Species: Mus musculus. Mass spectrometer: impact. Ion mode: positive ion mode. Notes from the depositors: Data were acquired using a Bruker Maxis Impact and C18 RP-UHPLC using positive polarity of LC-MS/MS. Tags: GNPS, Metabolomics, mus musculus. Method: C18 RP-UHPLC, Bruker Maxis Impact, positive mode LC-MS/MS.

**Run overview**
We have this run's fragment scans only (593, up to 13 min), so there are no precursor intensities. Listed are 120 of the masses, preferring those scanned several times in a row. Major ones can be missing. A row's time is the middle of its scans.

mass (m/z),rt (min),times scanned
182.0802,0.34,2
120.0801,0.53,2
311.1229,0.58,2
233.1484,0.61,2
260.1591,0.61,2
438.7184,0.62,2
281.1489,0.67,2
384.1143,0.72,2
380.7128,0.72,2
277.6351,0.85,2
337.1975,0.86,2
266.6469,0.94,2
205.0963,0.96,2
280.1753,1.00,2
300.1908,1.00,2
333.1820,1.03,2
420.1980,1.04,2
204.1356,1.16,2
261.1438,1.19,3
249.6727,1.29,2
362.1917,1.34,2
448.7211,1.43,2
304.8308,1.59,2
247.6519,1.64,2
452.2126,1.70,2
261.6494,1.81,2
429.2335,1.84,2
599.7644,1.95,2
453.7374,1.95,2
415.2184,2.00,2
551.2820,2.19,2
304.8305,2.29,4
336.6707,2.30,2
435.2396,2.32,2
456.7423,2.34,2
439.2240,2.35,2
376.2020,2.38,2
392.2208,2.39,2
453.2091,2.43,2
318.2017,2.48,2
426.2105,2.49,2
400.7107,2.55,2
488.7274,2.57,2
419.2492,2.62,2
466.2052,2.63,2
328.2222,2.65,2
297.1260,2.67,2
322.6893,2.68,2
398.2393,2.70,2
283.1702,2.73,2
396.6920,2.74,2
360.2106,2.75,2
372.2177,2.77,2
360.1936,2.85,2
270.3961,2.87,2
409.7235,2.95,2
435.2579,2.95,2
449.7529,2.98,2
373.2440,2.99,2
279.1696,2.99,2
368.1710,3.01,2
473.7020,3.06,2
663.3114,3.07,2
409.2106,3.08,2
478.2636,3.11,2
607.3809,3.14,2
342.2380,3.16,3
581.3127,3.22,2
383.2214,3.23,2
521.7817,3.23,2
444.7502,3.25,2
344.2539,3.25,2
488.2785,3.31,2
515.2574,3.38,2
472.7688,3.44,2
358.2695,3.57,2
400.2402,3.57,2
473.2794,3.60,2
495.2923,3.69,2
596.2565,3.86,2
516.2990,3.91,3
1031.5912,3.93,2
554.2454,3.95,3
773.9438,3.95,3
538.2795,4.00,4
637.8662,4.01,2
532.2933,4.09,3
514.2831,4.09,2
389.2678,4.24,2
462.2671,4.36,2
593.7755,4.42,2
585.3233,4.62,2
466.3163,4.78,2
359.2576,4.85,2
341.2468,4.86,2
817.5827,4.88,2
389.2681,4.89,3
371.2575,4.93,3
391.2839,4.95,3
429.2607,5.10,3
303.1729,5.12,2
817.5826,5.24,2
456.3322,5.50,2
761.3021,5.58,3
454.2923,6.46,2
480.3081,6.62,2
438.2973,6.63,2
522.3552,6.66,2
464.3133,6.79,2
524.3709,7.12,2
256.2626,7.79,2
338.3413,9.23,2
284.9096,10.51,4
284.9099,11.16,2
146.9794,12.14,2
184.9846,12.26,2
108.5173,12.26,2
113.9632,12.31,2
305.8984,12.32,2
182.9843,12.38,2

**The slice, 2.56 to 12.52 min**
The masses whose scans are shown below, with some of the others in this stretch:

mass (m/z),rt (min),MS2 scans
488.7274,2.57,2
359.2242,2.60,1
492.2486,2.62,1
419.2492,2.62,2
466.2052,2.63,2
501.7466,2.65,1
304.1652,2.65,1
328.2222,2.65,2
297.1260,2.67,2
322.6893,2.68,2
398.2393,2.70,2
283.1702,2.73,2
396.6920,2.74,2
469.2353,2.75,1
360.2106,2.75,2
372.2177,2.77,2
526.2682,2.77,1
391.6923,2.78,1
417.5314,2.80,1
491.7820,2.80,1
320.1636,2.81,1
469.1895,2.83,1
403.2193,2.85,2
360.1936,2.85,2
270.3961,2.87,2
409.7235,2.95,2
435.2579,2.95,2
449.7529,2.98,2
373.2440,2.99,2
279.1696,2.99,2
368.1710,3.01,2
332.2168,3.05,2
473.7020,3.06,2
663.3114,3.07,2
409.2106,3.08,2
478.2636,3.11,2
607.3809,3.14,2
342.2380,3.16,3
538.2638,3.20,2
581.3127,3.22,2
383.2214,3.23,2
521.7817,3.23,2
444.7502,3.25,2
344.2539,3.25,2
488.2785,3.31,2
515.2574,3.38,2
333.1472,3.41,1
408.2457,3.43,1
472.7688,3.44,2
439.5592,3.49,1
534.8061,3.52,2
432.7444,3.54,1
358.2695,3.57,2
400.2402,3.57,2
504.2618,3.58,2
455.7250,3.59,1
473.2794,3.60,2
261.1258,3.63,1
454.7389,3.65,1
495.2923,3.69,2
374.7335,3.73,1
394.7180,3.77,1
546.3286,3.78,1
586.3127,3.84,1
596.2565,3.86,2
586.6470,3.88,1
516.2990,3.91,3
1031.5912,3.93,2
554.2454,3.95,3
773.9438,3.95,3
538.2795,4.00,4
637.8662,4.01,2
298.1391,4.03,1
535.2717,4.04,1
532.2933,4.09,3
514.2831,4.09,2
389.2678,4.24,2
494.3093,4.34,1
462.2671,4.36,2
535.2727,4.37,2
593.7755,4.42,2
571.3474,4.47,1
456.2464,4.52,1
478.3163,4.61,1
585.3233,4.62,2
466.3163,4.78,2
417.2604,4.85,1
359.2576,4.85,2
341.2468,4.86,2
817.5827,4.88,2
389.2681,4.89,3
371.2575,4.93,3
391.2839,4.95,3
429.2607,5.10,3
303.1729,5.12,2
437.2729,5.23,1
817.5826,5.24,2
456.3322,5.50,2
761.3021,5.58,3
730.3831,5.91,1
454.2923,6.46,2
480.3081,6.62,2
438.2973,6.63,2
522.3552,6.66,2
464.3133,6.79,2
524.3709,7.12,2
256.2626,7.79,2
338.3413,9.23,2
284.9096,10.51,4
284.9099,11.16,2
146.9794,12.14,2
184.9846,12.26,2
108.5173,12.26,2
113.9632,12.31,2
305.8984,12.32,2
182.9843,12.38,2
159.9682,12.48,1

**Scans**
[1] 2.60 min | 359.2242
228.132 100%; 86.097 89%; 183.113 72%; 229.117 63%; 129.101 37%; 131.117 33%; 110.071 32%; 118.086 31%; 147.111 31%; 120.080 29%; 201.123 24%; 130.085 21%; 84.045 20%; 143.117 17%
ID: Low-mass fragments fit 118.086 C5H12NO2+, 86.097 C5H12N+.

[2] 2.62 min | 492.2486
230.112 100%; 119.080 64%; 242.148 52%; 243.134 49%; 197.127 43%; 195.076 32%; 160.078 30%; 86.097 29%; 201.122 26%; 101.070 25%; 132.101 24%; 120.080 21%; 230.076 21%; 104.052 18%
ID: Likely formula C20H37N5O7S ([M+H]+, ion C20H38N5O7S+).
Chance of each structure for C20H37N5O7S [M+H]+: CSCCC(N)C(=O)NC(C(=O)NC(CCC(N)=O)C(=O)NC(CC(C)C)C(=O)O)C(C)O (in silico): 0.08; CCC(C)C(NC(=O)C(CCC(N)=O)NC(=O)C(NC(=O)C(N)CCSC)C(C)O)C(=O)O (in silico): 0.04; none of these: 0.88
Peaks: 86.097 = C5H12N+; 101.070 = C4H9N2O+; 104.052 = C4H10NS+; 119.080 = C4H11N2O2+; 132.101 = C6H14NO2+; 160.078 = C7H14NOS+; 195.076 = C9H11N2O3+; 197.127 = C10H17N2O2+; 201.122 = C9H17N2O3+; 230.076 = C8H12N3O5+; 230.112 = C9H16N3O4+; 242.148 = C11H20N3O3+; 243.134 = C11H19N2O4+

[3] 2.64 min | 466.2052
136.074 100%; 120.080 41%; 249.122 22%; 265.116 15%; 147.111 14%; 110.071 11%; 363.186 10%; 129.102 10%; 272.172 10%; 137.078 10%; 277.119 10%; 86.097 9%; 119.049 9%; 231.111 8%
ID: Low-mass fragments fit 110.071 C5H8N3+, 86.097 C5H12N+.

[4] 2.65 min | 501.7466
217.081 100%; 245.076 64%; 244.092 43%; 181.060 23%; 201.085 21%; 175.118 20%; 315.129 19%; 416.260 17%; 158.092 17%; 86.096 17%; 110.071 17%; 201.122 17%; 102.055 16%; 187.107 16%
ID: Low-mass fragments fit 102.055 C4H8NO2+, 86.096 C5H12N+.

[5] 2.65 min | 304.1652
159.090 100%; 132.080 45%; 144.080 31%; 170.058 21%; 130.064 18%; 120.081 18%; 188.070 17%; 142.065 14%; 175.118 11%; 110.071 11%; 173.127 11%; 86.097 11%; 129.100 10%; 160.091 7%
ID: [M+H]+ of C16H21N3O3; probably tryptophylvaline, CC(C)C(NC(=O)C(N)Cc1c[nH]c2ccccc12)C(=O)O or a near isomer. Class: Carboxylic acids and derivatives.
Peaks: 86.097 = C5H12N+; 110.071 = C5H8N3+; 130.064 = C9H8N+; 132.080 = C9H10N+; 142.065 = C10H8N+; 144.080 = C10H10N+; 159.090 = C10H11N2+; 170.058 = C11H8NO+; 188.070 = C11H10NO2+

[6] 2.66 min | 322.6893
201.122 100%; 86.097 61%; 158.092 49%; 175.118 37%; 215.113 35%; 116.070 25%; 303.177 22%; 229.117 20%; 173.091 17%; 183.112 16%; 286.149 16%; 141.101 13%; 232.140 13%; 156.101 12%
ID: Low-mass fragments fit 116.070 C5H10NO2+, 86.097 C5H12N+.

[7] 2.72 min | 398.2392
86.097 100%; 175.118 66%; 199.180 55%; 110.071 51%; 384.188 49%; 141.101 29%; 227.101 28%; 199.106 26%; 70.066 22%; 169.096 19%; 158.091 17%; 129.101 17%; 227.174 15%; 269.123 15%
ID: Tentative formulas, best first: C18H32N5O5+, score 0.15. Low-mass fragments fit 158.091 C6H12N3O2+, 110.071 C5H8N3+, 86.097 C5H12N+.

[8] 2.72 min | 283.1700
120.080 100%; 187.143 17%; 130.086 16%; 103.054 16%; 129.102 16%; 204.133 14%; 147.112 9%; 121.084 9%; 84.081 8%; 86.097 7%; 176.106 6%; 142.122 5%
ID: Low-mass fragments fit 103.054 C8H7+, 86.097 C5H12N+, 84.081 C5H10N+.

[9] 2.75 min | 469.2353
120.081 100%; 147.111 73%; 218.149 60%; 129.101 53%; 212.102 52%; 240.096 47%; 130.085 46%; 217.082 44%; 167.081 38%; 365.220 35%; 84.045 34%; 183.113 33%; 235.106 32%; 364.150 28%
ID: Low-mass fragments fit 167.081 C8H11N2O2+.

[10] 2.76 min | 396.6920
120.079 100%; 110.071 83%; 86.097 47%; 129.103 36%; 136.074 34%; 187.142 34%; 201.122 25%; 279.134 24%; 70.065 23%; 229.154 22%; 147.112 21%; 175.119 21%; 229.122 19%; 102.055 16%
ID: Low-mass fragments fit 102.055 C4H8NO2+, 70.065 C4H8N+.

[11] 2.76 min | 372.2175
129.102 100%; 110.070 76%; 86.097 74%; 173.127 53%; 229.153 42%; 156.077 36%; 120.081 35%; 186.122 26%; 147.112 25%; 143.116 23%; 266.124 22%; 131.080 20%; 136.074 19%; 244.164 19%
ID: Low-mass fragments fit 131.080 C5H11N2O2+, 110.070 C5H8N3+, 86.097 C5H12N+.

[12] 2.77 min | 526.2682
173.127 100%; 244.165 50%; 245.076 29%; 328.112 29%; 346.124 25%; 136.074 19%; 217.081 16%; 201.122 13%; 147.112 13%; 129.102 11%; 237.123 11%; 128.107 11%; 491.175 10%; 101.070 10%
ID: Low-mass fragments fit 128.107 C7H14NO+, 101.070 C4H9N2O+.

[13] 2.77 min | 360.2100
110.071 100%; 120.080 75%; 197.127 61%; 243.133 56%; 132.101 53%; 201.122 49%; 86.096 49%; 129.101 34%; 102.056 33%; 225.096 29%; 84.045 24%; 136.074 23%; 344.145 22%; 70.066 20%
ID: Low-mass fragments fit 132.101 C6H14NO2+, 86.096 C5H12N+.

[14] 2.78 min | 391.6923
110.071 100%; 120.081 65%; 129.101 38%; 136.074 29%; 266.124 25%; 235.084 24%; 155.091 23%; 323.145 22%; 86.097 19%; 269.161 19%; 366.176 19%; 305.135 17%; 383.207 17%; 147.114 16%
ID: Low-mass fragments fit 155.091 C6H11N4O+, 110.071 C5H8N3+.

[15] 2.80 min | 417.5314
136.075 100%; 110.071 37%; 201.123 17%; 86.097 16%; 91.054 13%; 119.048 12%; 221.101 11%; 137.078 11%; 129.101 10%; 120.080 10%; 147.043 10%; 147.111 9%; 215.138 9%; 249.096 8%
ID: Low-mass fragments fit 91.054 C7H7+, 86.097 C5H12N+.

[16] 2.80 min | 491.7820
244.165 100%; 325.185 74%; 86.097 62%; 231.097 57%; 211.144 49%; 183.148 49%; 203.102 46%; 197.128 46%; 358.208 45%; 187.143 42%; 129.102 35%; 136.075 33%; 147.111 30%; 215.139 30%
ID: Low-mass fragments fit 136.075 C8H10NO+.

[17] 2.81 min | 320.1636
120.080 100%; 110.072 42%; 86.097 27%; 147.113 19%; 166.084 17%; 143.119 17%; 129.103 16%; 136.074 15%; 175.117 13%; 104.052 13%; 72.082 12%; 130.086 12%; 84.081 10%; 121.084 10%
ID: Likely formula C13H25N3O4S ([M+H]+, ion C13H26N3O4S+). This scan alone may not settle the call.
Peaks: 84.081 = C5H10N+; 86.097 = C5H12N+; 104.052 = C4H10NS+; 110.072 = C5H8N3+; 130.086 = C6H12NO2+; 136.074 = C8H10NO+

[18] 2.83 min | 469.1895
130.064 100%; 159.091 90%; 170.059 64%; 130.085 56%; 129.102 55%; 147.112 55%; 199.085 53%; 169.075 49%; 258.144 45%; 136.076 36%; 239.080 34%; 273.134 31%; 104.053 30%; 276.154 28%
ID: Tentative formulas, best first: C24H29N4O4S+, score 0.20. Low-mass fragments fit 159.091 C10H11N2+, 130.064 C9H8N+.

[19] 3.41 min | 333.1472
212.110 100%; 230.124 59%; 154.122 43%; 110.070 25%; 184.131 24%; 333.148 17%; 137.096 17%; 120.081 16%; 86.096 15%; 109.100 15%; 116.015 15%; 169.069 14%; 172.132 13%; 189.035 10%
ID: Low-mass fragments fit 172.132 C9H18NO2+, 154.122 C9H16NO+, 137.096 C9H13O+, 110.070 C5H8N3+, 86.096 C5H12N+.

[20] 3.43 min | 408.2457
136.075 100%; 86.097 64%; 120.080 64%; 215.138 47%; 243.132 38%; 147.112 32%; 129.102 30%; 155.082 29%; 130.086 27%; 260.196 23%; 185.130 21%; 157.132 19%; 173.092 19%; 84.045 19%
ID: Low-mass fragments fit 136.075 C8H10NO+, 130.086 C6H12NO2+, 86.097 C5H12N+.

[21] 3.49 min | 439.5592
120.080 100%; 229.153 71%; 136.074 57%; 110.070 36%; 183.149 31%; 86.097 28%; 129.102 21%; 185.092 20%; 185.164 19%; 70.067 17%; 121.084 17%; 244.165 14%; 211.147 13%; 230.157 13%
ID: Low-mass fragments fit 110.070 C5H8N3+.

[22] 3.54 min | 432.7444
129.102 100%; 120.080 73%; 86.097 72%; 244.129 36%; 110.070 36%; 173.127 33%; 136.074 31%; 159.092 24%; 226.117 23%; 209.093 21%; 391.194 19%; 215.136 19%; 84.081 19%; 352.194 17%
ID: Low-mass fragments fit 110.070 C5H8N3+, 84.081 C5H10N+.

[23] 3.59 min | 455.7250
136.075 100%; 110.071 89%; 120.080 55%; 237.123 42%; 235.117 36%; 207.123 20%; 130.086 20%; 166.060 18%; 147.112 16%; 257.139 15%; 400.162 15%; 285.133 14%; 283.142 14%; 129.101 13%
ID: Low-mass fragments fit 130.086 C6H12NO2+.

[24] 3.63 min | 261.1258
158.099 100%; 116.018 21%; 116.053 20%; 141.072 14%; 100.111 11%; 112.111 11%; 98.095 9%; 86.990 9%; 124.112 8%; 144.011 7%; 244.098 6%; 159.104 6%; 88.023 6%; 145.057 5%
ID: [M+H]+ of C11H20N2O3S; probably 2-[(2-pentyl-1,3-thiazolidine-4-carbonyl)amino]acetic acid, CCCCCC1NC(C(=O)NCC(=O)O)CS1 or a near isomer. Class: Carboxylic acids and derivatives.
Peaks: 86.990 = C3H3OS+; 98.095 = C6H12N+; 100.111 = C6H14N+; 112.111 = C7H14N+; 116.053 = C5H10NS+; 124.112 = C8H14N+; 144.011 = C5H6NO2S+; 158.099 = C8H16NS+; 244.098 = C11H18NO3S+ (loss of NH3)

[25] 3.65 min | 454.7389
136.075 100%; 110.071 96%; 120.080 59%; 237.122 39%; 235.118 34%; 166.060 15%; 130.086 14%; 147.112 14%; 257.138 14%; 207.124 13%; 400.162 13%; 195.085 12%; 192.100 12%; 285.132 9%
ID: Low-mass fragments fit 136.075 C8H10NO+, 130.086 C6H12NO2+, 110.071 C5H8N3+.

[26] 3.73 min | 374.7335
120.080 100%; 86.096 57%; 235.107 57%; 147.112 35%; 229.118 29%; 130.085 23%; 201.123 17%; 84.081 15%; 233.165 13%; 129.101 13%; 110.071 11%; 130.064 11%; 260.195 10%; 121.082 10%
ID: Low-mass fragments fit 130.064 C9H8N+, 110.071 C5H8N3+, 86.096 C5H12N+, 84.081 C5H10N+.

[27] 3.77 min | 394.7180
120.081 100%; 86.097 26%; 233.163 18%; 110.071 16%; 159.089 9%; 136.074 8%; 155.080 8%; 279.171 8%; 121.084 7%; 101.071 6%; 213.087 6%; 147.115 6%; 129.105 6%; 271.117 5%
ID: Low-mass fragments fit 101.071 C4H9N2O+.

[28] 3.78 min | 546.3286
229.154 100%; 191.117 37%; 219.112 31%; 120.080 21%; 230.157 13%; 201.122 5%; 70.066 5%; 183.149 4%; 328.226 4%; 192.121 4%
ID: Likely formula C28H43N5O6 ([M+H]+, ion C28H44N5O6+). Class: Polypeptides.
Peaks: 191.117 = C11H15N2O+; 201.122 = C9H17N2O3+; 219.112 = C12H15N2O2+; 229.154 = C11H21N2O3+; 328.226 = C21H30NO2+

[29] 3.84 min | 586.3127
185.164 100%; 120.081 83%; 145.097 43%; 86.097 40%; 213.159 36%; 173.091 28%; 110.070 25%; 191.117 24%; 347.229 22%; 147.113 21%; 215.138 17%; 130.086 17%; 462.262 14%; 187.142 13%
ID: Low-mass fragments fit 173.091 C7H13N2O3+, 145.097 C6H13N2O2+, 130.086 C6H12NO2+, 110.070 C5H8N3+.

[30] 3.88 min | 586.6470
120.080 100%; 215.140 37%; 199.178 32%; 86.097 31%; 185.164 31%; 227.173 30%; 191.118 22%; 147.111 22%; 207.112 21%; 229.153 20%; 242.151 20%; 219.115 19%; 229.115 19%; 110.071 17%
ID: Low-mass fragments fit 110.071 C5H8N3+.

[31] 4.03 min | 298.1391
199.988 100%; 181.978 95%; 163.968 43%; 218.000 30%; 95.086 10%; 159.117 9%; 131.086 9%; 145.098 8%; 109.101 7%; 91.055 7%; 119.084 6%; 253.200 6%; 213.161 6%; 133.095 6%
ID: Low-mass fragments fit 159.117 C12H15+, 109.101 C8H13+, 95.086 C7H11+.

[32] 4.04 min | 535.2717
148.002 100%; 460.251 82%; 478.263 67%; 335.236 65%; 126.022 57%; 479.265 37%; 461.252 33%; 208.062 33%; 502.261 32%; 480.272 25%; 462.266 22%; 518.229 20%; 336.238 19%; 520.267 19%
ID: Not annotated.

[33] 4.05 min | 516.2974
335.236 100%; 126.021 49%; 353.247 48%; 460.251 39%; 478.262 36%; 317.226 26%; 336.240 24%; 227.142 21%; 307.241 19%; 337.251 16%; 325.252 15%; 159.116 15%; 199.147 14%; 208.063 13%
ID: [M+H]+ of C26H45NO7S; probably Taurocholic acid, CC(CCC(=O)NCCS(=O)(=O)O)C1CCC2C3C(O)CC4CC(O)CCC4(C)C3CC(O)C12C or a near isomer. Class: Steroids and steroid derivatives.
Chance of each structure for C26H45NO7S [M+H]+: Taurocholic acid, CC(CCC(=O)NCCS(=O)(=O)O)C1CCC2C3C(O)CC4CC(O)CCC4(C)C3CC(O)C12C: 0.06; CC(CCC(=O)NCCS(=O)(=O)O)C1CCC2C3(O)CCC4CC(O)CCC4(C)C3CC(O)C12C: 0.06; CC(CCC(=O)O)C1CCC2C3C(O)CC4CC(O)CC(S(=O)(=O)CCN)C4(C)C3CC(O)C12C: 0.06; none of these: 0.82
Peaks: 126.021 = C2H8NO3S+; 159.116 = C12H15+; 199.147 = C15H19+; 208.063 = C7H14NO4S+; 227.142 = C16H19O+; 307.241 = C23H31+; 317.226 = C24H29+; 325.252 = C23H33O+; 335.236 = C24H31O+; 337.251 = C24H33O+; 353.247 = C24H33O2+

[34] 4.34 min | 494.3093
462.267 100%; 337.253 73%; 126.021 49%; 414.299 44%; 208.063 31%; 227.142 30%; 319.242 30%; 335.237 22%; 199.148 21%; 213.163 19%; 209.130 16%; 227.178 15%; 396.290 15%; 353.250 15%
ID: Tentative composition C27H44NO7+. This scan alone may not settle the call.

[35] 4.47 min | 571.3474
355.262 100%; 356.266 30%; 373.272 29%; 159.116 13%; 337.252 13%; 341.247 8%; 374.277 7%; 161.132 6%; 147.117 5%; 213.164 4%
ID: Likely formula C30H50O10 ([M+H]+, ion C30H51O10+). Much of the strong signal is not assigned to this ion.

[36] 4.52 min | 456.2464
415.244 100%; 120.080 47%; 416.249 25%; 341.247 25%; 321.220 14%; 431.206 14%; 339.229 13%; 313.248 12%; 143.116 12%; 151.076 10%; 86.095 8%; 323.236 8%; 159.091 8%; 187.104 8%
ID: Low-mass fragments fit 159.091 C10H11N2+.

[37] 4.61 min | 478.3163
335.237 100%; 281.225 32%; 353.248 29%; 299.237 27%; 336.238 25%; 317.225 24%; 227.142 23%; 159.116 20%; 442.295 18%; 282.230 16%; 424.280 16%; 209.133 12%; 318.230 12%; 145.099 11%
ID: Tentative composition C27H44NO6+. This ion alone may not settle the call.

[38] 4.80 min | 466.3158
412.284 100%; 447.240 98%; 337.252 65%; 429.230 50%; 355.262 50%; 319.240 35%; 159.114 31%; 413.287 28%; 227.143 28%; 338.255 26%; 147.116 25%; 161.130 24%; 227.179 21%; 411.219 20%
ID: [M+H]+ of C26H43NO6; probably glycohyocholic acid, CC(CCC(=O)NCC(=O)O)C1CCC2C3C(O)C(O)C4CC(O)CCC4(C)C3CCC12C or a near isomer. Class: Steroids and steroid derivatives.
Chance of each structure for C26H43NO6 [M+H]+: glycohyocholic acid, CC(CCC(=O)NCC(=O)O)C1CCC2C3C(O)C(O)C4CC(O)CCC4(C)C3CCC12C: 0.16; CC(CCC(=O)NCC(=O)O)C1CCC2C3(O)CCC4CC(O)CCC4(C)C3CC(O)C12C: 0.07; CC(CCC(=O)NCC(=O)O)C1CCC2C3CC(O)C4(O)CC(O)CCC4(C)C3CCC12C: 0.04; none of these: 0.73
Peaks: 227.143 = C16H19O+; 227.179 = C17H23+; 319.240 = C24H31+; 337.252 = C24H33O+; 355.262 = C24H35O2+; 412.284 = C26H38NO3+ (loss of 3 H2O)

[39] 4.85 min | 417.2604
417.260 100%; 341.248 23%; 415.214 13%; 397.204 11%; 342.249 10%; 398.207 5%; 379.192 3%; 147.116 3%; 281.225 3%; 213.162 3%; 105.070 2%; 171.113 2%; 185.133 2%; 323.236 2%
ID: Tentative composition C23H38NaO5+.

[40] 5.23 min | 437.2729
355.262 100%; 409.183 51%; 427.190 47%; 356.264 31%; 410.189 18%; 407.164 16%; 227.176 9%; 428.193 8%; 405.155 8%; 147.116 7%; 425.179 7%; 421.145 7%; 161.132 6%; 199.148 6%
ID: Low-mass fragments fit 161.132 C12H17+.

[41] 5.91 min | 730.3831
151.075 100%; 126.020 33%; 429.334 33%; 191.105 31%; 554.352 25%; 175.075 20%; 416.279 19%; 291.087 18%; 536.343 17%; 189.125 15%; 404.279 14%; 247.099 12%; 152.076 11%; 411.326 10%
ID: Likely formula C36H59NO12S ([M+H]+, ion C36H60NO12S+).
Chance of each structure for C36H59NO12S [M+H]+: Cc1c(OC2OC(C(=O)O)C(O)C(O)C2O)cc2c(c1C)OC(C)(CCCC(C)CCCC(C)CCCC(C)C(=O)NCCS(=O)(=O)O)CC2 (in silico): 0.17; none of these: 0.83
Peaks: 151.075 = C9H11O2+; 175.075 = C11H11O2+; 191.105 = C12H15O2+; 247.099 = C11H19O4S+; 291.087 = C12H19O6S+; 411.326 = C25H47O2S+; 429.334 = C28H45O3+; 536.343 = C26H50NO10+; 554.352 = C26H52NO11+

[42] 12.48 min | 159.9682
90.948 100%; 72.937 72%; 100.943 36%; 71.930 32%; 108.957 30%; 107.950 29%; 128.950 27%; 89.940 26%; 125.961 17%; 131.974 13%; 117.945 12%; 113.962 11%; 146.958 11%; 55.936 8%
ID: Reads as inorganic or metal-containing ion.

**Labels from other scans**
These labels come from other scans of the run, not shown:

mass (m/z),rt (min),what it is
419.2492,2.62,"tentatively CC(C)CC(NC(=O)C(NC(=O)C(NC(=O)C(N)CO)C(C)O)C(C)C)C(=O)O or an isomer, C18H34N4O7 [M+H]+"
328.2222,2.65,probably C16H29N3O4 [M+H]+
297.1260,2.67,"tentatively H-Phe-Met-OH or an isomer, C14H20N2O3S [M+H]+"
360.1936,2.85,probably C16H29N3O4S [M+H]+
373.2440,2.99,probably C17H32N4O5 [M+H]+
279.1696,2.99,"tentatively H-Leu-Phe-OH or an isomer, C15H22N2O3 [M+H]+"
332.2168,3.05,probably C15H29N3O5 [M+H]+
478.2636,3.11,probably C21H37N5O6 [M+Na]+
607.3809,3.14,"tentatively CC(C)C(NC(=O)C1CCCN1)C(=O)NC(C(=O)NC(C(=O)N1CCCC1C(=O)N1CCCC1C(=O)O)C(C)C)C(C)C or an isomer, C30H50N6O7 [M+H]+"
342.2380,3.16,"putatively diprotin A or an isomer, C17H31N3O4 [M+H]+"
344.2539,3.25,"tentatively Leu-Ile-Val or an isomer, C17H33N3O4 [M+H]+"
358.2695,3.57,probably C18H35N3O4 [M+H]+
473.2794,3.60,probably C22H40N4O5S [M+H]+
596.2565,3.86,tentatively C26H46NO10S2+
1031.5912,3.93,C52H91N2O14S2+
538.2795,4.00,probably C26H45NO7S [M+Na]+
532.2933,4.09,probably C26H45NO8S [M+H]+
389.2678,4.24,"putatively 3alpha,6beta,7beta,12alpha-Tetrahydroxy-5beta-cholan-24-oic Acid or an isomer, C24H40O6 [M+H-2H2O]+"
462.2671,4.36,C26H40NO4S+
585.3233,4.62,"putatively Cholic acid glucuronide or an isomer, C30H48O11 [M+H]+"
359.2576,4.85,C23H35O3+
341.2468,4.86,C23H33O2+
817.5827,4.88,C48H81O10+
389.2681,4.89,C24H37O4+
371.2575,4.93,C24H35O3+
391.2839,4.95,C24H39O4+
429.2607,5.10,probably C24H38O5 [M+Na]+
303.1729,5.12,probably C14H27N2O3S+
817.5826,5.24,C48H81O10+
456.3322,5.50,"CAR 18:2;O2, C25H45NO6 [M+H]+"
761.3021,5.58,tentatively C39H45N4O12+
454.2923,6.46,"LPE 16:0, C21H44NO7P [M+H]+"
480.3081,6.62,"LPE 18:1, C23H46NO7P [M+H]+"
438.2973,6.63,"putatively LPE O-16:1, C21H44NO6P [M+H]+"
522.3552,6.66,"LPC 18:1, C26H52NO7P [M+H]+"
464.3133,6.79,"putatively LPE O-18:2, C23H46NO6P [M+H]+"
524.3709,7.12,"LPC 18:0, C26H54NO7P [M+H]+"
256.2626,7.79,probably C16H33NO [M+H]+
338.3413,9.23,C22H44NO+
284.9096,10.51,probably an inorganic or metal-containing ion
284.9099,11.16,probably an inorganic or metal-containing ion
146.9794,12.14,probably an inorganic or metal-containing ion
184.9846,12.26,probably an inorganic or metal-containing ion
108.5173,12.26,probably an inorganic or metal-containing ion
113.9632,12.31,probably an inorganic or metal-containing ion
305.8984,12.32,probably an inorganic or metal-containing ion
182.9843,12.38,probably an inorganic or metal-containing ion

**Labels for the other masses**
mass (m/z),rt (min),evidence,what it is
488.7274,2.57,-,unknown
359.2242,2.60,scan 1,unknown
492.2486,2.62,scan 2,probably C20H37N5O7S [M+H]+
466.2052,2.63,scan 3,unknown
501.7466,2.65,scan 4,unknown
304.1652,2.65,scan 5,"likely tryptophylvaline or an isomer, C16H21N3O3 [M+H]+"
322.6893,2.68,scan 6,unknown
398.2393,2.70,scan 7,unknown
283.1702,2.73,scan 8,unknown
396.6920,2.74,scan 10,unknown
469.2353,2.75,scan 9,unknown
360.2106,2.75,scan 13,unknown
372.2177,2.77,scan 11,unknown
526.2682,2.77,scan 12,unknown
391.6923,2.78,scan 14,unknown
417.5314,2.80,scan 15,unknown
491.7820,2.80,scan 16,unknown
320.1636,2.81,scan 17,probably C13H25N3O4S [M+H]+
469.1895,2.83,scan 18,unknown
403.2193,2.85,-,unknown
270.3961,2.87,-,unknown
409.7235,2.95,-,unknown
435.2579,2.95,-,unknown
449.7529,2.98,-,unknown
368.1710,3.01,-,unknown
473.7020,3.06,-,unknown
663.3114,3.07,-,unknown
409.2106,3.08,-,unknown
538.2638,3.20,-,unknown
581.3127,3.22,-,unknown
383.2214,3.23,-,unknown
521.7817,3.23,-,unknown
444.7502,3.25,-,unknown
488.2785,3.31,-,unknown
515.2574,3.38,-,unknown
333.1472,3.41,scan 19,unknown
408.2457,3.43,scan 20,unknown
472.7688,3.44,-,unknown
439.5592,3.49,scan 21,unknown
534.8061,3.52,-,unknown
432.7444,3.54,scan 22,unknown
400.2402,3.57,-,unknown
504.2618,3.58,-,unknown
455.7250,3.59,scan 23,unknown
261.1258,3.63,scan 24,"likely 2-[(2-pentyl-1,3-thiazolidine-4-carbonyl)amino]acetic acid or an isomer, C11H20N2O3S [M+H]+"
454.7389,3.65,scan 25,unknown
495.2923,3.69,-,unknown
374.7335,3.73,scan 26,unknown
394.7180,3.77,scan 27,unknown
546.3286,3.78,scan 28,probably C28H43N5O6 [M+H]+
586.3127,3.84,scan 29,unknown
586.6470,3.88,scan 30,unknown
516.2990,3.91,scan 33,"likely Taurocholic acid or an isomer, C26H45NO7S [M+H]+"
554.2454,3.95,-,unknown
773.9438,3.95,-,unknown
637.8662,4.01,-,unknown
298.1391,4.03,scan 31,unknown
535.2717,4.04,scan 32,unknown
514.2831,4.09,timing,probably [M+H-H2O]+ of the molecule that gives 532.2933 (C26H45NO8S)
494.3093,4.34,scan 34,tentatively C27H44NO7+
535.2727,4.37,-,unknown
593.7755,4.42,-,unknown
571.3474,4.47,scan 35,probably C30H50O10 [M+H]+ (the spectrum may be mixed)
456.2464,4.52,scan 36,unknown
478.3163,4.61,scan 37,tentatively C27H44NO6+
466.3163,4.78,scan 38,"likely glycohyocholic acid or an isomer, C26H43NO6 [M+H]+"
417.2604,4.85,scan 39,tentatively C23H38NaO5+
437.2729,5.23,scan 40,unknown
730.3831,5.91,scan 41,probably C36H59NO12S [M+H]+
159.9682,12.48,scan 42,probably an inorganic or metal-containing ion

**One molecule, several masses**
- At 4.09 min, 2 masses probably come from one molecule, C26H45NO8S: 532.2933 [M+H]+ and 514.2831 [M+H-H2O]+.